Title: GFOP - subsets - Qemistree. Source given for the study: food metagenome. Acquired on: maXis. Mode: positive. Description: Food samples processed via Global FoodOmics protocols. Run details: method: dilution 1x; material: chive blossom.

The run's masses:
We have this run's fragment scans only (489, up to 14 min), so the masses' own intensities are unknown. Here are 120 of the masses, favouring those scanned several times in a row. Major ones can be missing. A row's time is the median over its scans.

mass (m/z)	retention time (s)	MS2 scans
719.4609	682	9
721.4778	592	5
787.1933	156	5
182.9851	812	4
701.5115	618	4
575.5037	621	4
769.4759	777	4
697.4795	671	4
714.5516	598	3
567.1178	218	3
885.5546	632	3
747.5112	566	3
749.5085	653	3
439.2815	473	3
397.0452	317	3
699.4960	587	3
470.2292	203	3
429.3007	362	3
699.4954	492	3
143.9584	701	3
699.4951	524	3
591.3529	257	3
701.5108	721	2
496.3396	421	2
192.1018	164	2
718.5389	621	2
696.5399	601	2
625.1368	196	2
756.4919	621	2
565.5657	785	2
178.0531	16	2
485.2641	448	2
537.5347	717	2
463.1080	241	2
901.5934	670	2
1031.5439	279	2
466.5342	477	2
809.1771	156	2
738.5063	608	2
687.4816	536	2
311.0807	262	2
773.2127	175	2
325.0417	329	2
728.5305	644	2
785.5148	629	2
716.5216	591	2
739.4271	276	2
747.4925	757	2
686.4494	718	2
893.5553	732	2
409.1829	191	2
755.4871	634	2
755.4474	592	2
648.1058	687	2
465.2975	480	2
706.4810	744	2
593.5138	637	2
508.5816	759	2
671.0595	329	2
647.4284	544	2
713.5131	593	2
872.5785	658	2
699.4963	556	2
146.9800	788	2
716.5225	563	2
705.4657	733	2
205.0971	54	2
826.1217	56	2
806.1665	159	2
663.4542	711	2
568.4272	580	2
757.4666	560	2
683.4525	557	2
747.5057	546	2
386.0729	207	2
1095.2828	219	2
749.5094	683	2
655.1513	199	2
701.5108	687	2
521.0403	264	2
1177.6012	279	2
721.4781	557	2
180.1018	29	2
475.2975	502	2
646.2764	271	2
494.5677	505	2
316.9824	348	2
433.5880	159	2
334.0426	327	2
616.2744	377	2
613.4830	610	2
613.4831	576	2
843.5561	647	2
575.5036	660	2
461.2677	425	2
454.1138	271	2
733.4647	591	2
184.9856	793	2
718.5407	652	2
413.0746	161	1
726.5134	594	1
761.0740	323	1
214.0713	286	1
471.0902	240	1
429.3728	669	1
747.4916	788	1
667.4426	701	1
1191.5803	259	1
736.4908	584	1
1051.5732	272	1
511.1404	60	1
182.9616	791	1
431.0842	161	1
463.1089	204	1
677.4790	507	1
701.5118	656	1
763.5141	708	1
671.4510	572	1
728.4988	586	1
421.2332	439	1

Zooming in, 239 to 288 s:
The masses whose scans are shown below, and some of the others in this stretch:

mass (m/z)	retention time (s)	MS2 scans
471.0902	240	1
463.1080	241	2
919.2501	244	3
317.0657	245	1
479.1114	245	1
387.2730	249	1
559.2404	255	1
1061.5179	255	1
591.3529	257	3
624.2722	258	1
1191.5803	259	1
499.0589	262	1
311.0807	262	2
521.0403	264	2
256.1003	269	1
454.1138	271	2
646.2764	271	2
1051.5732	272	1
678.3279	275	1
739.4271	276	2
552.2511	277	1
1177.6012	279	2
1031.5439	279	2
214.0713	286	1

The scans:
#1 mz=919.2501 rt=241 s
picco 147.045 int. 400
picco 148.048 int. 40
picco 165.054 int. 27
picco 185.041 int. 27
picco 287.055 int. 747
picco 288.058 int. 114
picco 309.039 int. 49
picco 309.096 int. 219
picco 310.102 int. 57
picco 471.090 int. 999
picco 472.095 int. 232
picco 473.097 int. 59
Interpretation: Composition C42H47O23+; not identified further. (p = 1.00). Class: Flavonoids.
Peak assignments: 147.045 = C9H7O2+; 287.055 = C15H11O6+; 309.039 = C17H9O6+; 309.096 = C15H17O7+

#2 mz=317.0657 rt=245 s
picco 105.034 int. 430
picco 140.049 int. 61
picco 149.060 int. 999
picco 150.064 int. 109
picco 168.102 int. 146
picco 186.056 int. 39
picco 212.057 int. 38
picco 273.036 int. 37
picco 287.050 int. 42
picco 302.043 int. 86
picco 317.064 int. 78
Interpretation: Ion formula probably C16H13O7+. (p = 0.76).
Peak assignments: 105.034 = C7H5O+; 149.060 = C9H9O2+; 317.064 = C16H13O7+ (precursor)

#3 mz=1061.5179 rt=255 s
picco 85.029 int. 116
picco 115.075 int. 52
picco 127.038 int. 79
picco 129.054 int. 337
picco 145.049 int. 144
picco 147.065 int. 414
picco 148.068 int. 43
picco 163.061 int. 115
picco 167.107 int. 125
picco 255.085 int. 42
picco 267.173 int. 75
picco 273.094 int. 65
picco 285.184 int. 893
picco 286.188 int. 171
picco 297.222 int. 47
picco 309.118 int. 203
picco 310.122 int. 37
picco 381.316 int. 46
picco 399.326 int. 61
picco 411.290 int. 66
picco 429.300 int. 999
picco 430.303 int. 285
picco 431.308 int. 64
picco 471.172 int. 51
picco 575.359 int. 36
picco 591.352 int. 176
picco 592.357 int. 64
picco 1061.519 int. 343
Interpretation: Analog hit: Pseudoprotogracillin | CC1=C(CCC(C)COC2OC(CO)C(O)C(O)C2O)OC2CC3C4CC=C5CC(OC6OC(CO)C(O)C(OC7OC(CO)C(O)C(O)C7O)C6OC6OC(C)C(O)C(O)C6O)CCC5(C)C4CCC3(C)C12 | [M+H]+ | delta +13.9793 | +O -H2. So [M+H]+ of C51H80O23. The link is tentative.
Peak assignments: 85.029 = C4H5O2+; 115.075 = C6H11O2+; 127.038 = C6H7O3+; 129.054 = C6H9O3+; 145.049 = C6H9O4+; 147.065 = C6H11O4+; 163.061 = C6H11O5+; 167.107 = C10H15O2+; 285.184 = C19H25O2+; 297.222 = C21H29O+; 309.118 = C12H21O9+; 411.290 = C27H39O3+; 429.300 = C27H41O4+; 591.352 = C33H51O9+; 1061.519 = C51H81O23+ (precursor)

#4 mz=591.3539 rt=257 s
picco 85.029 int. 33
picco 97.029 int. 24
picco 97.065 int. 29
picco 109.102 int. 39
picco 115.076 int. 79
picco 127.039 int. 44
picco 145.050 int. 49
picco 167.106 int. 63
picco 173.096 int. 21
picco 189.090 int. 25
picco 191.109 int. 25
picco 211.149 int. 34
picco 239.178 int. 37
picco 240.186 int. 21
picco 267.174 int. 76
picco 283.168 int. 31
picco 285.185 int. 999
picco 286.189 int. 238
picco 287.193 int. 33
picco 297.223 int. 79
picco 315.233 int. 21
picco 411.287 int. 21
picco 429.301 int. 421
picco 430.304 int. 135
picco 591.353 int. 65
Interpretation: C33H51O9+; most likely C33H50O9 as [M+H]+. No structure assigned. (p = 0.85).
Peak assignments: 115.076 = C6H11O2+; 127.039 = C6H7O3+; 145.050 = C6H9O4+; 167.106 = C10H15O2+; 267.174 = C19H23O+; 285.185 = C19H25O2+; 429.301 = C27H41O4+; 591.353 = C33H51O9+ (precursor)

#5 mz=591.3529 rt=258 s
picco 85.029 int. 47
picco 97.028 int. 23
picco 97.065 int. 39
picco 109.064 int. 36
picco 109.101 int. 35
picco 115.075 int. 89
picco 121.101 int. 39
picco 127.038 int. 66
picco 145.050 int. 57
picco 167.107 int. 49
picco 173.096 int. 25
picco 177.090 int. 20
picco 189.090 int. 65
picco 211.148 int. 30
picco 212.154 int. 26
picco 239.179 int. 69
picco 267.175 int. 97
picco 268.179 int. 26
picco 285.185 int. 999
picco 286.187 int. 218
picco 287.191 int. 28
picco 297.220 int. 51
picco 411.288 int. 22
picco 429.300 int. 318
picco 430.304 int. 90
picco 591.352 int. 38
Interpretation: C33H51O9+; most likely C33H50O9 as [M+H]+. No structure assigned. (p = 0.85).
Peak assignments: 85.029 = C4H5O2+; 115.075 = C6H11O2+; 145.050 = C6H9O4+; 167.107 = C10H15O2+; 189.090 = C12H13O2+; 239.179 = C18H23+; 267.175 = C19H23O+; 285.185 = C19H25O2+; 429.300 = C27H41O4+; 591.352 = C33H51O9+ (precursor)

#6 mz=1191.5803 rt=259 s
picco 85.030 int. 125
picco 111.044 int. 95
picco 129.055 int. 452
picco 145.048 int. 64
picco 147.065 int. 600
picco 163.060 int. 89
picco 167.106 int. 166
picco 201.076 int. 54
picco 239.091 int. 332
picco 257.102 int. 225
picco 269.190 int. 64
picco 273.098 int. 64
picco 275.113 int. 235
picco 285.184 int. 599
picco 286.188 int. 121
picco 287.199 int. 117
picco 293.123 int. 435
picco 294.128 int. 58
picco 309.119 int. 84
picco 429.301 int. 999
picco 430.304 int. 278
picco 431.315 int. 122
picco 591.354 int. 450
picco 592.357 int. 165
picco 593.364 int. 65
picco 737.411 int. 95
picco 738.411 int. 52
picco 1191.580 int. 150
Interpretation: Composition C57H91O26+; not identified further. (p = 0.99).
Peak assignments: 111.044 = C6H7O2+; 129.055 = C6H9O3+; 147.065 = C6H11O4+; 163.060 = C6H11O5+; 167.106 = C10H15O2+; 201.076 = C9H13O5+; 239.091 = C12H15O5+; 257.102 = C12H17O6+; 269.190 = C19H25O+; 273.098 = C12H17O7+; 275.113 = C12H19O7+; 285.184 = C19H25O2+; 287.199 = C19H27O2+; 293.123 = C12H21O8+; 309.119 = C12H21O9+; 429.301 = C27H41O4+; 431.315 = C27H43O4+; 737.411 = C39H61O13+; 1191.580 = C57H91O26+ (precursor)

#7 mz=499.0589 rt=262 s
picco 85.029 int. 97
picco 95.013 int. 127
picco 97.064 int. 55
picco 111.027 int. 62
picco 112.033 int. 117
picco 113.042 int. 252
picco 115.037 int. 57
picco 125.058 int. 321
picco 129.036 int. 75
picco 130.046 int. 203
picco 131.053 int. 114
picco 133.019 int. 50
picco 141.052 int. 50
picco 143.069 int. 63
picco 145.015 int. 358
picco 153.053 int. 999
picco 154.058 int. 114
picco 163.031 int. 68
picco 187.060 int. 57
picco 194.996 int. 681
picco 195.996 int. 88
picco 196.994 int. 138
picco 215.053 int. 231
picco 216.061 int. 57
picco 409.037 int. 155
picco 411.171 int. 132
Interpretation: Small ions: 95.013 C5H3O2+, 85.029 C4H5O2+. No confident formula. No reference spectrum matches.

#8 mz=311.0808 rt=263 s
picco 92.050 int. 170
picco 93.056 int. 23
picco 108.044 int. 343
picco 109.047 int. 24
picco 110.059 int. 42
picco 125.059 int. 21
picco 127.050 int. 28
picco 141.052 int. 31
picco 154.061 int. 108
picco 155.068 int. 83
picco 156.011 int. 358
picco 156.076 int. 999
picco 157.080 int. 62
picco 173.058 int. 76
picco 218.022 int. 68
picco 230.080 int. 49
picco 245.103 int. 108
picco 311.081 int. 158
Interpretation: Likely Sulfadimethoxine, COc1cc(NS(=O)(=O)c2ccc(N)cc2)nc(OC)n1 (C12H14N4O4S, [M+H]+). (p = 0.79). Class: Benzene and substituted derivatives.
Possible structures for C12H14N4O4S [M+H]+ (probability): Sulfadimethoxine, COc1cc(NS(=O)(=O)c2ccc(N)cc2)nc(OC)n1 0.79; sulphamoprine, COc1cc(OC)nc(NS(=O)(=O)c2ccc(N)cc2)n1 0.09; Sulfadoxine, COc1ncnc(NS(=O)(=O)c2ccc(N)cc2)c1OC 0.05; none of these 0.07
Peak assignments: 92.050 = C6H6N+ from *c1ccc(N)cc1; 108.044 = C6H6NO+; 110.059 = C6H8NO+; 154.061 = C6H8N3O2+ from *Nc1cc(OC)nc(OC)n1; 156.011 = C6H6NO2S+ from *S(=O)(=O)c1ccc(N)cc1; 156.076 = C6H10N3O2+ from *Nc1cc(OC)nc(OC)n1; 218.022 = C6H8N3O4S+ from *S(=O)(=O)Nc1cc(OC)nc(OC)n1; 245.103 = C12H13N4O2+; 311.081 = C12H15N4O4S+ (precursor)

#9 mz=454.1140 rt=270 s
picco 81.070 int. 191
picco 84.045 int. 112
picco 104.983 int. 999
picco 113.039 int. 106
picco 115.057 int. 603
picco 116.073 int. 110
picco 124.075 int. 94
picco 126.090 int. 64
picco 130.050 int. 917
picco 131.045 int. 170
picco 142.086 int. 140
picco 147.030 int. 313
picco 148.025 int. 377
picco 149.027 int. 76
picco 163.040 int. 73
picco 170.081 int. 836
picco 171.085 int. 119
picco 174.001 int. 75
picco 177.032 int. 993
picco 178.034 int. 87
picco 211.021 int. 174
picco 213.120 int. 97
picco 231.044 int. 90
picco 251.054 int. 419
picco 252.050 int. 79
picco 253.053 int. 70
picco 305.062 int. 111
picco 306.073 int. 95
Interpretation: Small ions: 130.050 C5H8NO3+, 113.039 C9H5+, 81.070 C6H9+. No confident formula. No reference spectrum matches.

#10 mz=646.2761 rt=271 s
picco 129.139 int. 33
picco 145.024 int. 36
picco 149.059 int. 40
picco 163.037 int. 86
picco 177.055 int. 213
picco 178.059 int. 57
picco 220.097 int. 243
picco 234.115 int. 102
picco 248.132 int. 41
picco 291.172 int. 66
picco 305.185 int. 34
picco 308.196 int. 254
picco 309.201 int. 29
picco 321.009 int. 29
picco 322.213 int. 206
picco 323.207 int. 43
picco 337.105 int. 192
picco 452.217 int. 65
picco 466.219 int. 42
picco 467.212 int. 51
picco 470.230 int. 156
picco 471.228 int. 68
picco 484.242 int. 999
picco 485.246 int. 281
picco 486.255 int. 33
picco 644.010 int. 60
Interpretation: C35H40N3O9+; most likely C35H39N3O9 as [M+H]+. No structure assigned. (p = 0.95). Class: Cinnamic acids and derivatives.
Possible structures for C35H39N3O9 [M+H]+ (probability): COc1cc(C=CC(=O)NCCCN(CCCCNC(=O)C=Cc2ccc(O)c(O)c2)C(=O)C=Cc2ccc(O)c(O)c2)ccc1O 0.27; COc1cc(C=CC(=O)NCCCCN(CCCNC(=O)C=Cc2ccc(O)c(O)c2)C(=O)C=Cc2ccc(O)c(O)c2)ccc1O (in silico) 0.09; none of these 0.64
Peak assignments: 177.055 = C10H9O3+; 220.097 = C12H14NO3+; 234.115 = C16H14N2+•; 308.196 = C16H26N3O3+; 322.213 = C17H28N3O3+; 452.217 = C25H30N3O5+; 466.219 = C22H32N3O8+; 467.212 = C33H27N2O+; 470.230 = C25H32N3O6+; 471.228 = C29H31N2O4+

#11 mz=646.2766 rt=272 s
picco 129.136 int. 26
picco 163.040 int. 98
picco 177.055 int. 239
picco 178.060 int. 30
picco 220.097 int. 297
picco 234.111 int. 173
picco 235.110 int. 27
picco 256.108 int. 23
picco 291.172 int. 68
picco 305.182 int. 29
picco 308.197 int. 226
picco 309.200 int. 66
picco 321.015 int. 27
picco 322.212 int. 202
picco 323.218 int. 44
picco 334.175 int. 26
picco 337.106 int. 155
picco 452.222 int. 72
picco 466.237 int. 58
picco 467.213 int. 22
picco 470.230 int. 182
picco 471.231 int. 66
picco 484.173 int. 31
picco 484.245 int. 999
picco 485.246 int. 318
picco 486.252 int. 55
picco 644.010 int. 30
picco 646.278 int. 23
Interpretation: C35H40N3O9+; most likely C35H39N3O9 as [M+H]+. No structure assigned. (p = 0.96). Class: Cinnamic acids and derivatives.
Possible structures for C35H39N3O9 [M+H]+ (probability): COc1cc(C=CC(=O)NCCCN(CCCCNC(=O)C=Cc2ccc(O)c(O)c2)C(=O)C=Cc2ccc(O)c(O)c2)ccc1O 0.27; COc1cc(C=CC(=O)NCCCCN(CCCNC(=O)C=Cc2ccc(O)c(O)c2)C(=O)C=Cc2ccc(O)c(O)c2)ccc1O (in silico) 0.09; none of these 0.64
Peak assignments: 177.055 = C10H9O3+; 220.097 = C12H14NO3+; 291.172 = C16H23N2O3+; 308.197 = C16H26N3O3+; 322.212 = C17H28N3O3+; 337.106 = C20H17O5+; 452.222 = C30H30NO3+; 466.237 = C31H32NO3+; 470.230 = C25H32N3O6+; 484.245 = C26H34N3O6+; 646.278 = C35H40N3O9+ (precursor)

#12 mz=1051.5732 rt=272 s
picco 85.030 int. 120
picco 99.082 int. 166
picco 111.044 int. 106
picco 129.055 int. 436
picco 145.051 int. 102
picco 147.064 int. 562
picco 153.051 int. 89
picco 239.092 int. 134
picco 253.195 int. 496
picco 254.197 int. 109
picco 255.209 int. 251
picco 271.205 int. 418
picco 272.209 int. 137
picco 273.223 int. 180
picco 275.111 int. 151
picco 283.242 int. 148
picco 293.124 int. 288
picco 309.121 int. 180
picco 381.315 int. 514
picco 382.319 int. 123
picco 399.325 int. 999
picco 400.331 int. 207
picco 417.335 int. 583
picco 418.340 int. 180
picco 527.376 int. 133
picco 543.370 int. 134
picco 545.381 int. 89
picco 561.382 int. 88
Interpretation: C51H87O22+; most likely C51H86O22 as [M+H]+. No structure assigned. (p = 0.82). Class: Steroids and steroid derivatives.
Peak assignments: 111.044 = C6H7O2+; 129.055 = C6H9O3+; 147.064 = C6H11O4+; 239.092 = C12H15O5+; 253.195 = C19H25+; 271.205 = C19H27O+; 283.242 = C21H31+; 293.124 = C12H21O8+; 381.315 = C27H41O+; 399.325 = C27H43O2+; 417.335 = C27H45O3+

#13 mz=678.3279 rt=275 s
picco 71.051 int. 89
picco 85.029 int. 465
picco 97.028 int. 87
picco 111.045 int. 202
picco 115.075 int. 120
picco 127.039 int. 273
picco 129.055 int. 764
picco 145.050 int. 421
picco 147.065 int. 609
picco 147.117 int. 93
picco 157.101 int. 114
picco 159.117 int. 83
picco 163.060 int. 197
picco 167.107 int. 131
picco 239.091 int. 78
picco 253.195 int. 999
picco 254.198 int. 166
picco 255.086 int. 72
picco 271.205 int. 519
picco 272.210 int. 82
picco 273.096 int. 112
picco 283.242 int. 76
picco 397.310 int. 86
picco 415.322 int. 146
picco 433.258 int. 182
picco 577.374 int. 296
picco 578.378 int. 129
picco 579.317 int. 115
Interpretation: Small ions: 159.117 C12H15+, 157.101 C12H13+, 147.117 C11H15+, 129.055 C6H9O3+, 111.045 C6H7O2+, 97.028 C5H5O2+, 85.029 C4H5O2+. Formula candidates: C38H48NO10+ 0.29. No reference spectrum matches.

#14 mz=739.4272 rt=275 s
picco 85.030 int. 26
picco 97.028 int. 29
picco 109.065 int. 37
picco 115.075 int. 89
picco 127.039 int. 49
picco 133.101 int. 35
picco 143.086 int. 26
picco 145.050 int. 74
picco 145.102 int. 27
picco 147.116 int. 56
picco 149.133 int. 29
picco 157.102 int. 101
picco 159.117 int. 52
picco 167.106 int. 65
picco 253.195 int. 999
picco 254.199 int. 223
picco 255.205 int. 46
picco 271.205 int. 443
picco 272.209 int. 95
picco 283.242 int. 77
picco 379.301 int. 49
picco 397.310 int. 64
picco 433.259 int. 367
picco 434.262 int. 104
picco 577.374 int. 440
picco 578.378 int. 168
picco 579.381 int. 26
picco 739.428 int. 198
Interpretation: [M+H-H2O]+ of C39H64O14; a weak lead is CC(CCC1(O)OC2CC3C4CC=C5CC(OC6OC(CO)C(O)C(O)C6O)CCC5(C)C4CCC3(C)C2C1C)COC1OC(CO)C(O)C(O)C1O or something close to it. (p = 0.51). Class: Steroids and steroid derivatives.
Possible structures (probability): CC(CCC1(O)OC2CC3C4CC=C5CC(OC6OC(CO)C(O)C(O)C6O)CCC5(C)C4CCC3(C)C2C1C)COC1OC(CO)C(O)C(O)C1O as [M+H-H2O]+ 0.13; Funkioside C, CC1CCC2(OC1)OC1CC3C4CC=C5CC(OC6OC(CO)C(OC7OC(CO)C(O)C(O)C7O)C(O)C6O)CCC5(C)C4CCC3(C)C1C2C as [M+H]+ 0.13; Melongoside F, CC1CCC2(OC1)OC1CC3C4CC=C5CC(OC6OC(CO)C(O)C(O)C6OC6OC(CO)C(O)C(O)C6O)CCC5(C)C4CCC3(C)C1C2C as [M+H]+ 0.07; CC1CCC2(OC1)OC1CC3C4CC=C5CC(OC6OC(CO)C(O)C(OC7OC(CO)C(O)C(O)C7O)C6O)CCC5(C)C4CCC3(C)C1C2C as [M+H]+ 0.04; none of these 0.63
Peak assignments: 115.075 = C6H11O2+; 127.039 = C6H7O3+; 145.050 = C6H9O4+; 157.102 = C12H13+; 159.117 = C12H15+; 167.106 = C10H15O2+; 253.195 = C19H25+; 271.205 = C19H27O+; 283.242 = C21H31+; 379.301 = C27H39O+; 397.310 = C27H41O2+; 433.259 = C25H37O6+; 577.374 = C33H53O8+; 739.428 = C39H63O13+ (precursor)

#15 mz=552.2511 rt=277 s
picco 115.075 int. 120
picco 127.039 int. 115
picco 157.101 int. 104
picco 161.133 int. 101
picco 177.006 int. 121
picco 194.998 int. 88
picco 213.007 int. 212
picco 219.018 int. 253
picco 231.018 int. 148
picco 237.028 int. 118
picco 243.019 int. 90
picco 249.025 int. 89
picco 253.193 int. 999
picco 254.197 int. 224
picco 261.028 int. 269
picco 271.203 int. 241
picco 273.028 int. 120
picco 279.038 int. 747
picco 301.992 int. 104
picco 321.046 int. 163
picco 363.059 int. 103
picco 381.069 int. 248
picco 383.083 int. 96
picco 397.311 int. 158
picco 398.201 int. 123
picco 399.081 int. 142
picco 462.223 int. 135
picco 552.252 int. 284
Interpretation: Small ions: 161.133 C12H17+, 157.101 C12H13+, 127.039 C6H7O3+. No confident formula. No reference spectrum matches.

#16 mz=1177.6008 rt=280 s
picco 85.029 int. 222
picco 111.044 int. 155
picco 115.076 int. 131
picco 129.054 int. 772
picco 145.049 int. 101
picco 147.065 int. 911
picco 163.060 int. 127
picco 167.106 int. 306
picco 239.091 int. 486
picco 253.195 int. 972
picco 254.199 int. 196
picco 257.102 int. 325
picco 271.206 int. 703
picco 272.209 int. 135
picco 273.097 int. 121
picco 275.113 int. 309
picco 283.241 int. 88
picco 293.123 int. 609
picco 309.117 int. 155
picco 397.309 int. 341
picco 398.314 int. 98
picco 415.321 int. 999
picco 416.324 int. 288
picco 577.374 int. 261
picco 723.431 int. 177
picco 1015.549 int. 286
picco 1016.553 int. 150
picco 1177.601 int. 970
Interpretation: Composition C57H93O25+; not identified further. (p = 0.99). Class: Steroids and steroid derivatives.
Peak assignments: 85.029 = C4H5O2+; 111.044 = C6H7O2+; 115.076 = C6H11O2+; 129.054 = C6H9O3+; 145.049 = C6H9O4+; 147.065 = C6H11O4+; 163.060 = C6H11O5+; 167.106 = C10H15O2+; 239.091 = C12H15O5+; 253.195 = C19H25+; 257.102 = C12H17O6+; 271.206 = C19H27O+; 273.097 = C12H17O7+; 275.113 = C12H19O7+; 283.241 = C21H31+; 293.123 = C12H21O8+; 309.117 = C12H21O9+; 397.309 = C27H41O2+; 415.321 = C27H43O3+; 723.431 = C39H63O12+; 1015.549 = C51H83O20+; 1016.553 = C51H84O20+•; 1177.601 = C57H93O25+ (precursor)

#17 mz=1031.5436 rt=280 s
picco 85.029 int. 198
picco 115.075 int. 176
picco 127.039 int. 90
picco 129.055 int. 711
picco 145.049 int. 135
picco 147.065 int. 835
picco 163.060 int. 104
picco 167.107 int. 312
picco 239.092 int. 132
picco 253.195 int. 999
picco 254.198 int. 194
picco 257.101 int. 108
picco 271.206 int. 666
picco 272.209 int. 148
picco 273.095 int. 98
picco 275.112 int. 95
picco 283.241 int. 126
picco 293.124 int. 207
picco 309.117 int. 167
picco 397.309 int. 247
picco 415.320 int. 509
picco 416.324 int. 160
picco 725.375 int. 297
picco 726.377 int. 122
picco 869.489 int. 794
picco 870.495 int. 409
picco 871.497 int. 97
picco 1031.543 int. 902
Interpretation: Composition C51H83O21+; not identified further. (p = 1.00).
Possible structures (probability): Protodioscin, CC(CCC1(O)OC2CC3C4CC=C5CC(OC6OC(CO)C(OC7OC(C)C(O)C(O)C7O)C(O)C6OC6OC(C)C(O)C(O)C6O)CCC5(C)C4CCC3(C)C2C1C)COC1OC(CO)C(O)C(O)C1O as [M+H-H2O]+ 0.29; Pseudoprotodioscin, CC1=C(CCC(C)COC2OC(CO)C(O)C(O)C2O)OC2CC3C4CC=C5CC(OC6OC(CO)C(OC7OC(C)C(O)C(O)C7O)C(O)C6OC6OC(C)C(O)C(O)C6O)CCC5(C)C4CCC3(C)C12 as [M+H]+ 0.06; CC(CCC1(O)OC2CC3C4CC=C5CC(OC6OC(CO)C(O)C(OC7OC(C)C(O)C(O)C7O)C6OC6OC(C)C(O)C(O)C6O)CCC5(C)C4CCC3(C)C2C1C)COC1OC(CO)C(O)C(O)C1O as [M+H-H2O]+ 0.04; none of these 0.61
Peak assignments: 85.029 = C4H5O2+; 115.075 = C6H11O2+; 127.039 = C6H7O3+; 129.055 = C6H9O3+; 145.049 = C6H9O4+; 147.065 = C6H11O4+; 163.060 = C6H11O5+; 167.107 = C10H15O2+; 239.092 = C12H15O5+; 253.195 = C19H25+; 257.101 = C12H17O6+; 271.206 = C19H27O+; 275.112 = C12H19O7+; 283.241 = C21H31+; 293.124 = C12H21O8+; 309.117 = C12H21O9+; 397.309 = C27H41O2+; 415.320 = C27H43O3+; 725.375 = C37H57O14+; 869.489 = C45H73O16+; 870.495 = C45H74O16+•; 1031.543 = C51H83O21+ (precursor)

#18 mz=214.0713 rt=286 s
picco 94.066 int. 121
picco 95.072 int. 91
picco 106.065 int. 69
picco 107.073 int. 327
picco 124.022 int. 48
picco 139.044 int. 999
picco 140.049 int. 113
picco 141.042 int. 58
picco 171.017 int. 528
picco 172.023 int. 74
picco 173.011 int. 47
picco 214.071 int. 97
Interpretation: Formula candidates: C10H16NS2+ 0.60. The first would be C10H15NS2 as [M+H]+. Under C10H16NS2+: peaks explained: 124.022 C6H6NS+, 106.065 C7H8N+, 94.066 C6H8N+. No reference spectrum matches.

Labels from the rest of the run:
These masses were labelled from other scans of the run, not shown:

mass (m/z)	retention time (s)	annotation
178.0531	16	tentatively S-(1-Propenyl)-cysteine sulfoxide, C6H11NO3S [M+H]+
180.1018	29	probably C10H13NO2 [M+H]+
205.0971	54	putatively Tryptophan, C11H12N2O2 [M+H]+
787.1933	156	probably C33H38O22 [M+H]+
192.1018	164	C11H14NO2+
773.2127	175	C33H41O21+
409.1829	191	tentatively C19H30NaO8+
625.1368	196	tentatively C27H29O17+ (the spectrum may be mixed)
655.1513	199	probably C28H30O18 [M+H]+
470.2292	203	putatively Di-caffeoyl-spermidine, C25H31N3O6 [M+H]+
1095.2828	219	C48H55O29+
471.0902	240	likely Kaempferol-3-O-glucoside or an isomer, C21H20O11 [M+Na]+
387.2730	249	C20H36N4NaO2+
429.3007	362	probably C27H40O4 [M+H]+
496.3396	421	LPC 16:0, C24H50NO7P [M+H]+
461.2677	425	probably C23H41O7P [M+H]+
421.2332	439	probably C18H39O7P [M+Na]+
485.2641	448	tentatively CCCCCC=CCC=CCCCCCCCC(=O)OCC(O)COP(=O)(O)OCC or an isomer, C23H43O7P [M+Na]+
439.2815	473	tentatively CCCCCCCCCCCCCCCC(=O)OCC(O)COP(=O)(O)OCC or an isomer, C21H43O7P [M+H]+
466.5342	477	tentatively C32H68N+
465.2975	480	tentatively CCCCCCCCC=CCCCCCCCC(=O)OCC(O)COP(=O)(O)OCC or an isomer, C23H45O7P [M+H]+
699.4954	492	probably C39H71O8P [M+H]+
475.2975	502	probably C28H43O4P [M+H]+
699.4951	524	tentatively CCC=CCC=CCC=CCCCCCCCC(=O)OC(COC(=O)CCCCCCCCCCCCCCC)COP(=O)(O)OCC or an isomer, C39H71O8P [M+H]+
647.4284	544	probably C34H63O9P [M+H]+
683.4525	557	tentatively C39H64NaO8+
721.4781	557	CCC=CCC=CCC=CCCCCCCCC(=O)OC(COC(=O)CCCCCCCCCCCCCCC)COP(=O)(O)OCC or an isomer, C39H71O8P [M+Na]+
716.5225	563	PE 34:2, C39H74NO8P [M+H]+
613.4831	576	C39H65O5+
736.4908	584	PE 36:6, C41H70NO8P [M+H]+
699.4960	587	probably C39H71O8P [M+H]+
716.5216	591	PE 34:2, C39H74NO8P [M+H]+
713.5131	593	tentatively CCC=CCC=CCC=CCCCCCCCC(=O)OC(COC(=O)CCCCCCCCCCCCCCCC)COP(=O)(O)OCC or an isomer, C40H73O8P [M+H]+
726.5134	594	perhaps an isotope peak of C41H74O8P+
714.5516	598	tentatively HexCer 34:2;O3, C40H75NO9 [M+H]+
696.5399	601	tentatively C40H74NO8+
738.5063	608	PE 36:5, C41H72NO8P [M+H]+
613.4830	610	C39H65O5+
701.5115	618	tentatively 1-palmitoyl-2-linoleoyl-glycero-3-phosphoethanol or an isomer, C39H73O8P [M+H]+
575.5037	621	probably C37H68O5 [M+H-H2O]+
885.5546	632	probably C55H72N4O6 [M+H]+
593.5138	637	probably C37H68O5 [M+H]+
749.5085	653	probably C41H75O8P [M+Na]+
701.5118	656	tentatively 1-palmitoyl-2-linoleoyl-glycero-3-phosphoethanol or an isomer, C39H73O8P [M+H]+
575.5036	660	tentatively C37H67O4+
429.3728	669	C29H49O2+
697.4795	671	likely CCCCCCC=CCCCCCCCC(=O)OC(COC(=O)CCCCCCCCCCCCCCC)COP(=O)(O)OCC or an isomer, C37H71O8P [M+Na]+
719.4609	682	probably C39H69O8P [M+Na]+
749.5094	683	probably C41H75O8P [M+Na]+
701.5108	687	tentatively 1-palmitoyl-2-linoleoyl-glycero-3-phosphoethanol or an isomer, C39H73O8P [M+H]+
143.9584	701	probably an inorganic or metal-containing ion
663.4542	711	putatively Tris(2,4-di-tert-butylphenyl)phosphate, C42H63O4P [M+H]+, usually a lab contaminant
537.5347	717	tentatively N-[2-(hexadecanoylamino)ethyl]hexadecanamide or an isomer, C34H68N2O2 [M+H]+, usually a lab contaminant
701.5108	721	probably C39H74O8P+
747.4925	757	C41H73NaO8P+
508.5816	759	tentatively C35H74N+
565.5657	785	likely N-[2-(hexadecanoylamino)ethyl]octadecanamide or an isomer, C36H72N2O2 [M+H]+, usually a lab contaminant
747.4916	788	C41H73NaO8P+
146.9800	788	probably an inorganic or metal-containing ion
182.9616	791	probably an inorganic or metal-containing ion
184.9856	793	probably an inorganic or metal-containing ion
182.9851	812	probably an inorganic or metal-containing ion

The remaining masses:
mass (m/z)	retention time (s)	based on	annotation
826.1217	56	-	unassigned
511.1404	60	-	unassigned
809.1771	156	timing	probably [M+Na]+ of the molecule that gives 787.1933 (C33H38O22)
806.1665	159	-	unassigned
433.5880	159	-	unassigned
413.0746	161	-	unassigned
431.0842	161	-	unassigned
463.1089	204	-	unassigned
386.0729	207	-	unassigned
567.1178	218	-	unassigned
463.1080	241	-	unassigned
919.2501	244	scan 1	C42H47O23+
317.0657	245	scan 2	tentatively C16H13O7+
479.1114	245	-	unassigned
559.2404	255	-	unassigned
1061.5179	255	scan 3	probably C51H80O23 [M+H]+
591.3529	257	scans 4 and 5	probably C33H50O9 [M+H]+
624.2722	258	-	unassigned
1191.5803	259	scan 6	C57H91O26+
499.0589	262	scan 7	unassigned
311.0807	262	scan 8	likely Sulfadimethoxine, C12H14N4O4S [M+H]+, often an added standard
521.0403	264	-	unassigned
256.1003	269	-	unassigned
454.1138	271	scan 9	unassigned
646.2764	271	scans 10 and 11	probably C35H39N3O9 [M+H]+
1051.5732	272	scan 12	probably C51H86O22 [M+H]+
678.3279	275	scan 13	unassigned
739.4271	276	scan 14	tentatively CC(CCC1(O)OC2CC3C4CC=C5CC(OC6OC(CO)C(O)C(O)C6O)CCC5(C)C4CCC3(C)C2C1C)COC1OC(CO)C(O)C(O)C1O or an isomer, C39H64O14 [M+H-H2O]+
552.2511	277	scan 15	unassigned
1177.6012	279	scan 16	C57H93O25+
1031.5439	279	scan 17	C51H83O21+
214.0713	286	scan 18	unassigned
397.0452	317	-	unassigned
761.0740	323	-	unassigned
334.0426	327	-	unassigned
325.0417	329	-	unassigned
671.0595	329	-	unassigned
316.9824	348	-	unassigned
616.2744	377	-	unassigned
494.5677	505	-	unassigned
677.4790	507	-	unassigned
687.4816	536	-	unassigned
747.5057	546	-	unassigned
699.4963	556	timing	probably [M+H]+ of the molecule that gives 721.4781 (C39H71O8P)
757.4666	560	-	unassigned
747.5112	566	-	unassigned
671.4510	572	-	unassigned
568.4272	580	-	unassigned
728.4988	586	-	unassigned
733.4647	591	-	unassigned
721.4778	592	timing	probably [M+Na]+ of the molecule that gives 699.4960 (C39H71O8P)
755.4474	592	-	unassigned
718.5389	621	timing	probably [M+NH4]+ of the molecule that gives 701.5115 (C39H73O8P)
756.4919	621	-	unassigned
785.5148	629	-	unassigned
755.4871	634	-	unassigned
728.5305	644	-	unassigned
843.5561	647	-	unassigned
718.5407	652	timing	probably [M+NH4]+ of the molecule that gives 701.5118 (C39H73O8P)
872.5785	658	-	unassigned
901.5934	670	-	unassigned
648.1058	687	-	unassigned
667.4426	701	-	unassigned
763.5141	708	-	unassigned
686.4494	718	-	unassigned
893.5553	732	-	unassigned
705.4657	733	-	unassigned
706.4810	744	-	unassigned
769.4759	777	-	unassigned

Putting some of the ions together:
- At 156 s, 2 masses probably come from one molecule, C33H38O22: 787.1933 [M+H]+ and 809.1771 [M+Na]+.
- At 557 s, 2 masses probably come from one molecule, CCC=CCC=CCC=CCCCCCCCC(=O)OC(COC(=O)CCCCCCCCCCCCCCC)COP(=O)(O)OCC or an isomer (C39H71O8P): 721.4781 [M+Na]+ and 699.4963 [M+H]+.
- At 587 s, 2 masses probably come from one molecule, C39H71O8P: 699.4960 [M+H]+ and 721.4778 [M+Na]+.
- At 618 s, 2 masses probably come from one molecule, tentatively 1-palmitoyl-2-linoleoyl-glycero-3-phosphoethanol or an isomer (C39H73O8P): 701.5115 [M+H]+ and 718.5389 [M+NH4]+.
- At 656 s, 2 masses probably come from one molecule, tentatively 1-palmitoyl-2-linoleoyl-glycero-3-phosphoethanol or an isomer (C39H73O8P): 701.5118 [M+H]+ and 718.5407 [M+NH4]+.